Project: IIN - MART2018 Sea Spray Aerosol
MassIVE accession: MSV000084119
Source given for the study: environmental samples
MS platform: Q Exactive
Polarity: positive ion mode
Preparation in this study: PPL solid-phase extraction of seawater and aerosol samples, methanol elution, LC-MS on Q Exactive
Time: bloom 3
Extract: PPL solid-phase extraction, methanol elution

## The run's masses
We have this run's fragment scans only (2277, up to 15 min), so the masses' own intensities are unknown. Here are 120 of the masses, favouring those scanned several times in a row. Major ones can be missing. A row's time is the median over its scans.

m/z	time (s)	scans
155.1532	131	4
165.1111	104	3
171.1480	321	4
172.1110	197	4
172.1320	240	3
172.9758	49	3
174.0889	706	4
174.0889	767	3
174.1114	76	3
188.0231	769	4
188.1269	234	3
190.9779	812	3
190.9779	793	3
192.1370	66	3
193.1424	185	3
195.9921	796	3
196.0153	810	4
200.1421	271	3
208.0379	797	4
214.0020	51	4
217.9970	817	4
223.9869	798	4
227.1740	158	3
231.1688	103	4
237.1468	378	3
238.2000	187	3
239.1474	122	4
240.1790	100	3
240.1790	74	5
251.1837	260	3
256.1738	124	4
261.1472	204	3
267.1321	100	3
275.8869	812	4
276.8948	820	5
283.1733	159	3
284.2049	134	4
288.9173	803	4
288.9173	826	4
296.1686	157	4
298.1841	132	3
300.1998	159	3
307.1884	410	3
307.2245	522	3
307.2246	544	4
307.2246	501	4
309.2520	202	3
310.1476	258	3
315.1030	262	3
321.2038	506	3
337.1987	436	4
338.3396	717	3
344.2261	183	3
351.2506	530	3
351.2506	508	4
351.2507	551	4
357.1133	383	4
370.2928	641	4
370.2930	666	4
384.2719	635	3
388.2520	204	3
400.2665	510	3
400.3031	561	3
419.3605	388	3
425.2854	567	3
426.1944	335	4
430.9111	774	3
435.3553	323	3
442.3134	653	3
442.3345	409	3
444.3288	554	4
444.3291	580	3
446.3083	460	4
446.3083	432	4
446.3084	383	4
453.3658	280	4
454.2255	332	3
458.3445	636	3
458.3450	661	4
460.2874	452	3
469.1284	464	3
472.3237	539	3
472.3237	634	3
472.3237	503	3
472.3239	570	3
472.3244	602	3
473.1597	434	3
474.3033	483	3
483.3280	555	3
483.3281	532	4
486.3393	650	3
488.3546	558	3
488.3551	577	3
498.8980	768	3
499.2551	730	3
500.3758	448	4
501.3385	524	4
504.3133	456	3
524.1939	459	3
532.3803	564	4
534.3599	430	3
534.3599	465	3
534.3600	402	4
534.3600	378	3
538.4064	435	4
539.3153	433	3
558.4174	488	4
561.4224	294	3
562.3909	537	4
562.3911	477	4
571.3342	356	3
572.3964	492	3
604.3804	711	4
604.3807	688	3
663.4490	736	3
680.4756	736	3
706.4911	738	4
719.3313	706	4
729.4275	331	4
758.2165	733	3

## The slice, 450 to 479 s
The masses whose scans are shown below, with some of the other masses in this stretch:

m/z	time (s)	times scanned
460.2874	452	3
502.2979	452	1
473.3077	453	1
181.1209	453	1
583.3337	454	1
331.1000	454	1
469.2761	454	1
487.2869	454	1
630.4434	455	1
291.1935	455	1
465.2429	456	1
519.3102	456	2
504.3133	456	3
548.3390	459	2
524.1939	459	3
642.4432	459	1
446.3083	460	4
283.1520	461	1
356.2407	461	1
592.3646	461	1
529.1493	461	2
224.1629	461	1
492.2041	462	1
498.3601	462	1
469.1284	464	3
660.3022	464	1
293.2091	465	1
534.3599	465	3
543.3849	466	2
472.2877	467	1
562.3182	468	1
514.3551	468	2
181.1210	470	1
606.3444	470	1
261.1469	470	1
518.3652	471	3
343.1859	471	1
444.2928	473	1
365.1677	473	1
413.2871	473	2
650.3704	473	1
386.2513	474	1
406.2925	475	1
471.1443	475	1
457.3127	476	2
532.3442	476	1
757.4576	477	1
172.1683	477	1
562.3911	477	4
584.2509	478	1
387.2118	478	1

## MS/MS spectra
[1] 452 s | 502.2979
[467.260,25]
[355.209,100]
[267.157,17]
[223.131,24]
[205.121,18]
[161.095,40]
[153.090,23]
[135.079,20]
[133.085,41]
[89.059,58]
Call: Likely formula C25H40O9 ([M+NH4]+, ion C25H44NO9+).
Peaks:
467.260 C25H39O8+ (H2O + NH3 lost)
355.209 C19H31O6+
267.157 C15H23O4+
223.131 C13H19O3+
205.121 C13H17O2+
161.095 C11H13O+
153.090 C9H13O2+
135.079 C9H11O+
133.085 C6H13O3+
89.059 C4H9O2+

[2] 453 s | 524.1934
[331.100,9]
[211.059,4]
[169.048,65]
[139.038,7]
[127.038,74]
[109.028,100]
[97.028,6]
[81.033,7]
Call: [M+NH4]+ of C21H30O14; a weak lead is CC(=O)OCC(COC(C)=O)OC1OC(COC(C)=O)C(OC(C)=O)C(OC(C)=O)C1OC(C)=O or something close to it.
Peaks:
331.100 C14H19O9+
211.059 C10H11O5+
169.048 C8H9O4+
139.038 C7H7O3+
127.038 C6H7O3+
109.028 C6H5O2+
97.028 C5H5O2+
81.033 C5H5O+
Structure candidates for C21H30O14 [M+NH4]+, most likely first:
24% CC(=O)OCC(COC(C)=O)OC1OC(COC(C)=O)C(OC(C)=O)C(OC(C)=O)C1OC(C)=O
12% CC(=O)OCC(COC1OC(COC(C)=O)C(OC(C)=O)C(OC(C)=O)C1OC(C)=O)OC(C)=O
64% something else

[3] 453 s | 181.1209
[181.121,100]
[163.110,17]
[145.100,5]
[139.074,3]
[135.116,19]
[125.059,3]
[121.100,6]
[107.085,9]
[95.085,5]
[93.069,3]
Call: Dihydroactinidiolide, C11H16O2, [M+H]+, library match (level 2). SMILES CC1(C)CCCC2(C)OC(=O)C=C12. Belongs to Organoheterocyclic compounds / Benzofurans.
Peaks:
181.121 precursor
163.110 C11H15O+ (H2O lost)
145.100 C11H13+ (2 H2O lost)
139.074 C8H11O2+ (C3H6 lost)
135.116 C10H15+ (CH2O2 lost)
125.059 C7H9O2+ (C4H8 lost)
121.100 C9H13+ (C2H4O2 lost)
107.085 C8H11+ (C3H6O2 lost)
95.085 C7H11+ (C4H6O2 lost)
93.069 C7H9+ (C4H8O2 lost)

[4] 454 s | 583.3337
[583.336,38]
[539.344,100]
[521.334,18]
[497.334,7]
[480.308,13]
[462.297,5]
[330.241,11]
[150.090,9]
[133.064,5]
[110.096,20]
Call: Likely formula C33H46N2O7 ([M+H]+, ion C33H47N2O7+).
Peaks:
583.336 precursor
539.344 C32H47N2O5+ (CO2 lost)
521.334 C32H45N2O4+ (CH2O3 lost)
497.334 C30H45N2O4+ (C3H2O3 lost)
480.308 C30H42NO4+
462.297 C30H40NO3+
330.241 C21H32NO2+
150.090 C9H12NO+
133.064 C9H9O+
110.096 C7H12N+

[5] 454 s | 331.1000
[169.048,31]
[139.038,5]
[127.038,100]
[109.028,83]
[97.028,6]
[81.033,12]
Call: Composition C14H19O9+; not identified further. Likely class: Carboxylic acids and derivatives.
Peaks:
169.048 C8H9O4+
139.038 C7H7O3+
127.038 C6H7O3+
109.028 C6H5O2+
97.028 C5H5O2+
81.033 C5H5O+
Structure candidates for C14H20O10 [M+H-H2O]+, most likely first:
18% CC(=O)OCC1OC(O)C(OC(C)=O)C(OC(C)=O)C1OC(C)=O
82% something else

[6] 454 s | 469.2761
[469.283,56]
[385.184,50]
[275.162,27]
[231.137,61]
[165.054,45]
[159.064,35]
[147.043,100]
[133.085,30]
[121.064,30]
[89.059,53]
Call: Formula candidates: C25H41O8+, score 0.85. Assuming C25H41O8+: fragment formulas: 385.184 C19H29O8+, 275.162 C17H23O3+, 231.137 C15H19O2+, 165.054 C9H9O3+, 159.064 C7H11O4+, 147.043 C9H7O2+, 133.085 C6H13O3+, 121.064 C8H9O+, 89.059 C4H9O2+. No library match.

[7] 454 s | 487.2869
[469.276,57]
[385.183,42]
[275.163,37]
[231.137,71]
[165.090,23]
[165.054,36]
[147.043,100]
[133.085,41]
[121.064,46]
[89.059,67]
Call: Likely formula C25H42O9 ([M+H]+, ion C25H43O9+).
Peaks:
469.276 C25H41O8+ (H2O lost)
385.183 C19H29O8+
231.137 C15H19O2+
165.090 C10H13O2+
165.054 C9H9O3+
147.043 C9H7O2+
133.085 C6H13O3+
121.064 C8H9O+
89.059 C4H9O2+

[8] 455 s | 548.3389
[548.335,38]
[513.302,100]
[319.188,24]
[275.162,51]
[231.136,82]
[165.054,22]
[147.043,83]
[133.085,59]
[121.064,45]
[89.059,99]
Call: Likely formula C27H46O10 ([M+NH4]+, ion C27H50NO10+).
Peaks:
548.335 precursor
513.302 C27H45O9+ (H2O + NH3 lost)
275.162 C17H23O3+
231.136 C15H19O2+
165.054 C9H9O3+
147.043 C9H7O2+
133.085 C6H13O3+
121.064 C8H9O+
89.059 C4H9O2+

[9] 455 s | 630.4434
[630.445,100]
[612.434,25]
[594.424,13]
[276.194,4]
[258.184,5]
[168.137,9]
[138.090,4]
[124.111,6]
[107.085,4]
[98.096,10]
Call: Likely formula C36H59N3O6 ([M+H]+, ion C36H60N3O6+).
Peaks:
630.445 precursor
612.434 C36H58N3O5+ (H2O lost)
594.424 C36H56N3O4+ (2 H2O lost)
276.194 C17H26NO2+
258.184 C17H24NO+
168.137 C10H18NO+
138.090 C8H12NO+
124.111 C8H14N+
107.085 C8H11+
98.096 C6H12N+

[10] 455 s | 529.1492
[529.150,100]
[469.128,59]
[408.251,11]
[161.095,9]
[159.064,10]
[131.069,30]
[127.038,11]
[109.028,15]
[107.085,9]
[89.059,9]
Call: Comes out with scan 2, and the two masses fit one molecule, C21H30O14, as [M+NH4]+ there and [M+Na]+ here. That would make the ion C21H30NaO14+.
Peaks:
529.150 precursor
469.128 C19H26NaO12+ (C2H4O2 lost)
161.095 C11H13O+
159.064 C7H11O4+
131.069 C6H11O3+
127.038 C6H7O3+
109.028 C6H5O2+
107.085 C8H11+
89.059 C4H9O2+

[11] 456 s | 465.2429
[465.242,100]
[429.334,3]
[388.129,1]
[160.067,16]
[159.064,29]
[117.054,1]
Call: Likely formula C23H38O8 ([M+Na]+, ion C23H38NaO8+). Likely class: Organooxygen compounds. This ion alone may not settle the call.
Peaks:
465.242 precursor
159.064 C7H11O4+
117.054 C5H9O3+

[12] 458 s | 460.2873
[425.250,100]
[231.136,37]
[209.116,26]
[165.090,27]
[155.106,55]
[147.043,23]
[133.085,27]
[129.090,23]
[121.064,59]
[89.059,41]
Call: Elutes with scan 11, and together they fit one molecule, C23H38O8, as [M+Na]+ there and [M+NH4]+ here. That would make the ion C23H42NO8+.
Peaks:
425.250 C23H37O7+ (H2O + NH3 lost)
231.136 C15H19O2+
209.116 C12H17O3+
165.090 C10H13O2+
155.106 C9H15O2+
147.043 C9H7O2+
133.085 C6H13O3+
129.090 C7H13O2+
121.064 C8H9O+
89.059 C4H9O2+

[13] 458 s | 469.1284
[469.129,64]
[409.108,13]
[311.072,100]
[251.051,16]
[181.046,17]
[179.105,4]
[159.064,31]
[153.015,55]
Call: Likely formula C19H26O12 ([M+Na]+, ion C19H26NaO12+). Likely class: Carboxylic acids and derivatives.
Peaks:
469.129 precursor
409.108 C17H22NaO10+ (C2H4O2 lost)
311.072 C12H16NaO8+
251.051 C10H12NaO6+
181.046 C7H10NaO4+
179.105 C11H15O2+
159.064 C7H11O4+
153.015 C5H6NaO4+

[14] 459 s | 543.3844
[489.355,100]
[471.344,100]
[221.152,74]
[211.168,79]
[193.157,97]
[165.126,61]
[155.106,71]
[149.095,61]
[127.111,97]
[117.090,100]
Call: Likely formula C30H54O8 ([M+H]+, ion C30H55O8+). A better scan would help confirm this.
Peaks:
489.355 C30H49O5+ (3 H2O lost)
471.344 C30H47O4+
221.152 C14H21O2+
211.168 C13H23O2+
193.157 C13H21O+
165.126 C11H17O+
155.106 C9H15O2+
149.095 C10H13O+
127.111 C8H15O+
117.090 C6H13O2+

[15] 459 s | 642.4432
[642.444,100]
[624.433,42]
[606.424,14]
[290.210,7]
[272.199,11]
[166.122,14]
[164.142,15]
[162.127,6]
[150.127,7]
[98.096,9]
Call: Best ion formula, uncertain: C37H60N3O6+.
Peaks:
642.444 precursor
624.433 C37H58N3O5+ (H2O lost)
606.424 C37H56N3O4+ (2 H2O lost)
290.210 C18H28NO2+
272.199 C18H26NO+
166.122 C10H16NO+
164.142 C11H18N+
162.127 C11H16N+
150.127 C10H16N+
98.096 C6H12N+

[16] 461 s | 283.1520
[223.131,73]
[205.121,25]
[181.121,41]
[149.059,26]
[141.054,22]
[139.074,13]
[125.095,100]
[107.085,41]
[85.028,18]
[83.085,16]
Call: Composition C15H23O5+; not identified further.
Peaks:
223.131 C13H19O3+ (C2H4O2 lost)
205.121 C13H17O2+ (C2H6O3 lost)
181.121 C11H17O2+
149.059 C9H9O2+
141.054 C7H9O3+
139.074 C8H11O2+
125.095 C8H13O+
107.085 C8H11+
85.028 C4H5O2+
83.085 C6H11+

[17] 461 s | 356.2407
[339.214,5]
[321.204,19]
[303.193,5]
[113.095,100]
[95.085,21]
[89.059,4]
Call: Composition C19H34NO5+; not identified further.
Peaks:
339.214 C19H31O5+ (NH3 lost)
321.204 C19H29O4+ (H2O + NH3 lost)
303.193 C19H27O3+ (2 H2O + NH3 lost)
113.095 C7H13O+
95.085 C7H11+

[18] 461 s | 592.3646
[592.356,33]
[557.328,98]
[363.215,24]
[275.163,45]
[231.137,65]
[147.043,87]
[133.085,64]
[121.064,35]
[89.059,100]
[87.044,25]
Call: Likely formula C29H50O11 ([M+NH4]+, ion C29H54NO11+).
Peaks:
557.328 C29H49O10+ (H2O + NH3 lost)
275.163 C17H23O3+
231.137 C15H19O2+
147.043 C9H7O2+
133.085 C6H13O3+
121.064 C8H9O+
89.059 C4H9O2+
87.044 C4H7O2+

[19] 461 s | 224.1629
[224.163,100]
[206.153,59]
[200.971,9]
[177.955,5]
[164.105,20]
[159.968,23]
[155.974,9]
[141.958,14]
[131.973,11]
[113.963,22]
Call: Best ion formula, uncertain: C13H22NO2+. This spectrum alone may not be enough to confirm it.

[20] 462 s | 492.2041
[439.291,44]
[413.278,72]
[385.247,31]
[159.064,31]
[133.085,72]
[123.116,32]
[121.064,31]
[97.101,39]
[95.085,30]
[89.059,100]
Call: Likely formula C21H30O12 ([M+NH4]+, ion C21H34NO12+).
Peaks:
159.064 C7H11O4+
133.085 C6H13O3+
123.116 C9H15+
121.064 C8H9O+
97.101 C7H13+
95.085 C7H11+
89.059 C4H9O2+

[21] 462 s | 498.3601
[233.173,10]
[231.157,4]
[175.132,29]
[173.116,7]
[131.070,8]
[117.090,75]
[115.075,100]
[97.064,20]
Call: Likely formula C24H48O9 ([M+NH4]+, ion C24H52NO9+).
Peaks:
233.173 C12H25O4+
231.157 C12H23O4+
175.132 C9H19O3+
173.116 C9H17O3+
131.070 C6H11O3+
117.090 C6H13O2+
115.075 C6H11O2+
97.064 C6H9O+

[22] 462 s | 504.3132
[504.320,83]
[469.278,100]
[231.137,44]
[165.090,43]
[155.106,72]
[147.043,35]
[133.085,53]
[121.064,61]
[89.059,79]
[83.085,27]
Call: Appears at about the same time as scan 7, and the two masses fit one molecule, C25H42O9, as [M+H]+ there and [M+NH4]+ here. Without that clue: Formula candidates: C25H46NO9+, score 0.88. Top candidate: [M+NH4]+ of C25H42O9. Assuming C25H46NO9+: peaks explained: 469.278 C25H41O8+, 231.137 C15H19O2+, 165.090 C10H13O2+, 155.106 C9H15O2+, 147.043 C9H7O2+, 133.085 C6H13O3+, 121.064 C8H9O+, 89.059 C4H9O2+, 83.085 C6H11+. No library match.

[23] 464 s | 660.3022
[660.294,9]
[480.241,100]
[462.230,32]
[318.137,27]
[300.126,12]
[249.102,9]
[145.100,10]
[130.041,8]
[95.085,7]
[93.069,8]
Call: Precursor loses C6H12O6 to 480.241. Low-mass fragments fit 145.100 C11H13+, 95.085 C7H11+, 93.069 C7H9+. Formula candidates: C31H52NO10P2+, score 0.19. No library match.

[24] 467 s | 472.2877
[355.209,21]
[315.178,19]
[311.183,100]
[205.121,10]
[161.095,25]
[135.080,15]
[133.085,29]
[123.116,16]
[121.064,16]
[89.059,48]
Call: Likely formula C24H38O8 ([M+NH4]+, ion C24H42NO8+).
Peaks:
355.209 C19H31O6+
315.178 C16H27O6+
311.183 C17H27O5+
205.121 C13H17O2+
161.095 C11H13O+
135.080 C9H11O+
133.085 C6H13O3+
123.116 C9H15+
121.064 C8H9O+
89.059 C4H9O2+

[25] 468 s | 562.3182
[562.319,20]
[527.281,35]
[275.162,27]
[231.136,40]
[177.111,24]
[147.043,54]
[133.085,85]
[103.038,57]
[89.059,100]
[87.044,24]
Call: Likely formula C27H44O11 ([M+NH4]+, ion C27H48NO11+).
Peaks:
562.319 precursor
527.281 C27H43O10+ (H2O + NH3 lost)
275.162 C17H23O3+
231.136 C15H19O2+
177.111 C8H17O4+
147.043 C9H7O2+
133.085 C6H13O3+
103.038 C4H7O3+
89.059 C4H9O2+
87.044 C4H7O2+

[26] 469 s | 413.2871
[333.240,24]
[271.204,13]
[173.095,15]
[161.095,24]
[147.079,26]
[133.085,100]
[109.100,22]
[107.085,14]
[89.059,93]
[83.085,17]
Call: Best ion formula, uncertain: C23H41O6+. This ion alone may not settle the call.
Peaks:
333.240 C21H33O3+
173.095 C12H13O+
161.095 C11H13O+
147.079 C10H11O+
109.100 C8H13+
107.085 C8H11+
83.085 C6H11+

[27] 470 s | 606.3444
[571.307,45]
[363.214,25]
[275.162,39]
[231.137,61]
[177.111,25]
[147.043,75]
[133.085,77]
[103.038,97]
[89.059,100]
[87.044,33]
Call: Likely formula C29H48O12 ([M+NH4]+, ion C29H52NO12+).
Peaks:
571.307 C29H47O11+ (H2O + NH3 lost)
275.162 C17H23O3+
231.137 C15H19O2+
177.111 C8H17O4+
147.043 C9H7O2+
133.085 C6H13O3+
103.038 C4H7O3+
89.059 C4H9O2+
87.044 C4H7O2+

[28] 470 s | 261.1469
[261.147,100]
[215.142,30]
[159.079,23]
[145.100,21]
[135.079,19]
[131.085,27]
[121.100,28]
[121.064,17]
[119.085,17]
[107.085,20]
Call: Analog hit: 9,9a-dihydroxy-3,4a,5-trimethyl-5,6,7,8,8a,9-hexahydro-4H-benzo[f][1]benzofuran-2-one | CC1=C2CC3(C)C(C)CCCC3C(O)C2(O)OC1=O | [M+H-H2O]+ | delta +12.0000 | +C. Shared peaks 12, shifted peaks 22. That gives C16H21O3+. The formula is firmer than the structure.
Peaks:
261.147 precursor
215.142 C15H19O+ (CH2O2 lost)
159.079 C11H11O+
145.100 C11H13+
135.079 C9H11O+
131.085 C10H11+
121.100 C9H13+
121.064 C8H9O+
119.085 C9H11+
107.085 C8H11+

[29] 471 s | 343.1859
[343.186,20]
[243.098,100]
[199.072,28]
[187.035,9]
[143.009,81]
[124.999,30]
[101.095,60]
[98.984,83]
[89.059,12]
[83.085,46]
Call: Likely formula C14H31O7P ([M+H]+, ion C14H32O7P+). Likely class: Organic phosphoric acids and derivatives.
Peaks:
343.186 precursor
243.098 C8H20O6P+
199.072 C6H16O5P+
187.035 C4H12O6P+
143.009 C2H8O5P+
124.999 C2H6O4P+
101.095 C6H13O+
98.984 H4O4P+
89.059 C4H9O2+
83.085 C6H11+
Structure candidates for C14H31O7P [M+H]+, most likely first:
51% bis(2-butoxyethyl) 2-hydroxyethyl phosphate, CCCCOCCOP(=O)(OCCO)OCCOCCCC
5% CCCCOCCOCCOP(=O)(O)OCCOCCCC (in silico)
44% something else

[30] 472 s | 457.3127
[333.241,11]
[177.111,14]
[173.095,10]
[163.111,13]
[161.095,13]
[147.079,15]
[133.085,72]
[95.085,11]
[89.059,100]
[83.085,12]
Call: Likely formula C25H44O7 ([M+H]+, ion C25H45O7+).
Peaks:
173.095 C12H13O+
163.111 C11H15O+
161.095 C11H13O+
147.079 C10H11O+
95.085 C7H11+
83.085 C6H11+

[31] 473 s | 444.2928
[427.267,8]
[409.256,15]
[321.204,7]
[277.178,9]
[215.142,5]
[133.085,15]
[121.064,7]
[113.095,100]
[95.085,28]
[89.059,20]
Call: Likely formula C23H38O7 ([M+NH4]+, ion C23H42NO7+).
Peaks:
427.267 C23H39O7+ (NH3 lost)
409.256 C23H37O6+ (H2O + NH3 lost)
215.142 C15H19O+
133.085 C6H13O3+
121.064 C8H9O+
113.095 C7H13O+
95.085 C7H11+
89.059 C4H9O2+

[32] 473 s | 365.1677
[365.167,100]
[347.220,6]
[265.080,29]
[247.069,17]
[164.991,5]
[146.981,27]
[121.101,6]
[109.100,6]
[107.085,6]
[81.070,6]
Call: Comes out with scan 29, and together they fit one molecule, C14H31O7P, as [M+H]+ there and [M+Na]+ here. So this ion is probably C14H31NaO7P+.
Peaks:
365.167 precursor
265.080 C8H19NaO6P+
247.069 C8H17NaO5P+
164.991 C2H7NaO5P+
146.981 C2H5NaO4P+
121.101 C9H13+
109.100 C8H13+
107.085 C8H11+
81.070 C6H9+
Structure candidates for C14H31O7P [M+Na]+, most likely first:
49% bis(2-butoxyethyl) 2-hydroxyethyl phosphate, CCCCOCCOP(=O)(OCCO)OCCOCCCC
51% something else

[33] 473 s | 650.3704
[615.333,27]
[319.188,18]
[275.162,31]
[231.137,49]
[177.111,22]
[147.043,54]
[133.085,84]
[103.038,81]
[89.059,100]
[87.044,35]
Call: Likely formula C31H52O13 ([M+NH4]+, ion C31H56NO13+).
Peaks:
615.333 C31H51O12+ (H2O + NH3 lost)
319.188 C19H27O4+
275.162 C17H23O3+
231.137 C15H19O2+
177.111 C8H17O4+
147.043 C9H7O2+
133.085 C6H13O3+
103.038 C4H7O3+
89.059 C4H9O2+
87.044 C4H7O2+

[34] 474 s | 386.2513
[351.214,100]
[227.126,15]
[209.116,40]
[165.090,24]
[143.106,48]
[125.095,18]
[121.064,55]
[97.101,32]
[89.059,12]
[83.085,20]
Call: Composition C20H36NO6+; not identified further.
Peaks:
351.214 C20H31O5+ (H2O + NH3 lost)
227.126 C12H19O4+
209.116 C12H17O3+
165.090 C10H13O2+
143.106 C8H15O2+
125.095 C8H13O+
121.064 C8H9O+
97.101 C7H13+
89.059 C4H9O2+
83.085 C6H11+

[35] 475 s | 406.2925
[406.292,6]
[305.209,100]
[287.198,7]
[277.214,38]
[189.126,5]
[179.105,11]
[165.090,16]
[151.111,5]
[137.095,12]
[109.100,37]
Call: Composition C24H40NO4+; not identified further.
Peaks:
406.292 precursor
305.209 C19H29O3+
287.198 C19H27O2+
277.214 C18H29O2+
189.126 C13H17O+
179.105 C11H15O2+
165.090 C10H13O2+
151.111 C10H15O+
137.095 C9H13O+
109.100 C8H13+

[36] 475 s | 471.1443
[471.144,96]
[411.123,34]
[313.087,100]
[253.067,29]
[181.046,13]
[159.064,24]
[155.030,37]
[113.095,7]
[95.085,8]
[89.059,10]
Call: Likely formula C19H28O12 ([M+Na]+, ion C19H28NaO12+). Likely class: Carboxylic acids and derivatives.
Peaks:
471.144 precursor
411.123 C17H24NaO10+ (C2H4O2 lost)
313.087 C12H18NaO8+
253.067 C10H14NaO6+
181.046 C7H10NaO4+
159.064 C7H11O4+
155.030 C5H8NaO4+
113.095 C7H13O+
95.085 C7H11+
89.059 C4H9O2+

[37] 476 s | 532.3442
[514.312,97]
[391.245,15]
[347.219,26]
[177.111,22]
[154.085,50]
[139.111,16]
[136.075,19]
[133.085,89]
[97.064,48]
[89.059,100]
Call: Low-mass fragments fit 154.085 C8H12NO2+, 139.111 C9H15O+, 136.075 C8H10NO+, 133.085 C6H13O3+, 97.064 C6H9O+, 89.059 C4H9O2+. No formula scored well. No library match.

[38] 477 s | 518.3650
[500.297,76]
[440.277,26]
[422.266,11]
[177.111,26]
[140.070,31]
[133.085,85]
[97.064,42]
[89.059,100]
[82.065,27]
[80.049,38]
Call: Composition C27H52NO8+; not identified further.
Peaks:
97.064 C6H9O+

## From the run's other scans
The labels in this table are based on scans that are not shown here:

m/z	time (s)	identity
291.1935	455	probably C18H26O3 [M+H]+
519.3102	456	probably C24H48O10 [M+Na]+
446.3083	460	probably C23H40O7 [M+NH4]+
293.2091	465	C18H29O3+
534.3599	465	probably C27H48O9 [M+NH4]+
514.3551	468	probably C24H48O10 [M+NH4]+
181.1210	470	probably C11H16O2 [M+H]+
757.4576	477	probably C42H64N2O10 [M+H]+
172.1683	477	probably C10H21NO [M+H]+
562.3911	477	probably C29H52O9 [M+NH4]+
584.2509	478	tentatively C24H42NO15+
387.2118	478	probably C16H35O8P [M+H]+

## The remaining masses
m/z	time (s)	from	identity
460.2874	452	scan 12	probably C23H38O8 [M+NH4]+, in a PEG-type series, so probably a contaminant
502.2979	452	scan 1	probably C25H40O9 [M+NH4]+
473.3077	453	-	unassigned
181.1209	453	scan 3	putatively Dihydroactinidiolide, C11H16O2 [M+H]+
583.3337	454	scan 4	probably C33H46N2O7 [M+H]+
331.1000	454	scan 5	C14H19O9+
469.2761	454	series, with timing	probably [M+H-H2O]+ of the molecule that gives 487.2869 (C25H42O9)
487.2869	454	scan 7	probably C25H42O9 [M+H]+
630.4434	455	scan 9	probably C36H59N3O6 [M+H]+
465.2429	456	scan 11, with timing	probably [M+Na]+ of the molecule that gives 460.2874 (C23H38O8), in a PEG-type series, so probably a contaminant
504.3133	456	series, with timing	probably [M+NH4]+ of the molecule that gives 487.2869 (C25H42O9)
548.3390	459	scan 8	probably C27H46O10 [M+NH4]+, in a PEG-type series, so probably a contaminant
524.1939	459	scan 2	tentatively CC(=O)OCC(COC(C)=O)OC1OC(COC(C)=O)C(OC(C)=O)C(OC(C)=O)C1OC(C)=O or an isomer, C21H30O14 [M+NH4]+
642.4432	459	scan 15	tentatively C37H60N3O6+
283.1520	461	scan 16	C15H23O5+
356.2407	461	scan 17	C19H34NO5+
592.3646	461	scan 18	probably C29H50O11 [M+NH4]+, in a PEG-type series, so probably a contaminant
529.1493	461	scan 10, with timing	probably [M+Na]+ of the molecule that gives 524.1939 (C21H30O14)
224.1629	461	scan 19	tentatively C13H22NO2+
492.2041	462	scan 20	probably C21H30O12 [M+NH4]+
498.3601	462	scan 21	probably C24H48O9 [M+NH4]+
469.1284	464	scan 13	probably C19H26O12 [M+Na]+
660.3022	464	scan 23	unassigned
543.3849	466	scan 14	probably C30H54O8 [M+H]+
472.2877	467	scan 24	probably C24H38O8 [M+NH4]+
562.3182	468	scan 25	probably C27H44O11 [M+NH4]+
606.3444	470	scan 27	probably C29H48O12 [M+NH4]+
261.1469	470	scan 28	C16H21O3+
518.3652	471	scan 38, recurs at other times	C27H52NO8+ (perhaps background, or a peak's tail)
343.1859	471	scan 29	probably C14H31O7P [M+H]+
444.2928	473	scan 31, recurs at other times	probably C23H38O7 [M+NH4]+ (perhaps background, or a peak's tail)
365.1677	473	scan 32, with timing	probably [M+Na]+ of the molecule that gives 343.1859 (C14H31O7P)
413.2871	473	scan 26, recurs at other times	tentatively C23H41O6+ (perhaps background, or a peak's tail)
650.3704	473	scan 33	probably C31H52O13 [M+NH4]+
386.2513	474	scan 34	C20H36NO6+
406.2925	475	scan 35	C24H40NO4+
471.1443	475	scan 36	probably C19H28O12 [M+Na]+
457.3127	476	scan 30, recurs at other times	probably C25H44O7 [M+H]+ (perhaps background, or a peak's tail)
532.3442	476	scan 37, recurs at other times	unassigned (perhaps background, or a peak's tail)

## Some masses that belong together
- At 452 s, 2 masses probably come from one molecule, C23H38O8, in a PEG-type series, so probably a contaminant: 460.2874 [M+NH4]+ and 465.2429 [M+Na]+.
- At 454 s, 3 masses probably come from one molecule, C25H42O9: 487.2869 [M+H]+, 504.3133 [M+NH4]+ and 469.2761 [M+H-H2O]+.
- At 459 s, 2 masses probably come from one molecule, tentatively CC(=O)OCC(COC(C)=O)OC1OC(COC(C)=O)C(OC(C)=O)C(OC(C)=O)C1OC(C)=O or an isomer (C21H30O14): 524.1939 [M+NH4]+ and 529.1493 [M+Na]+.
- At 471 s, 2 masses probably come from one molecule, C14H31O7P: 343.1859 [M+H]+ and 365.1677 [M+Na]+.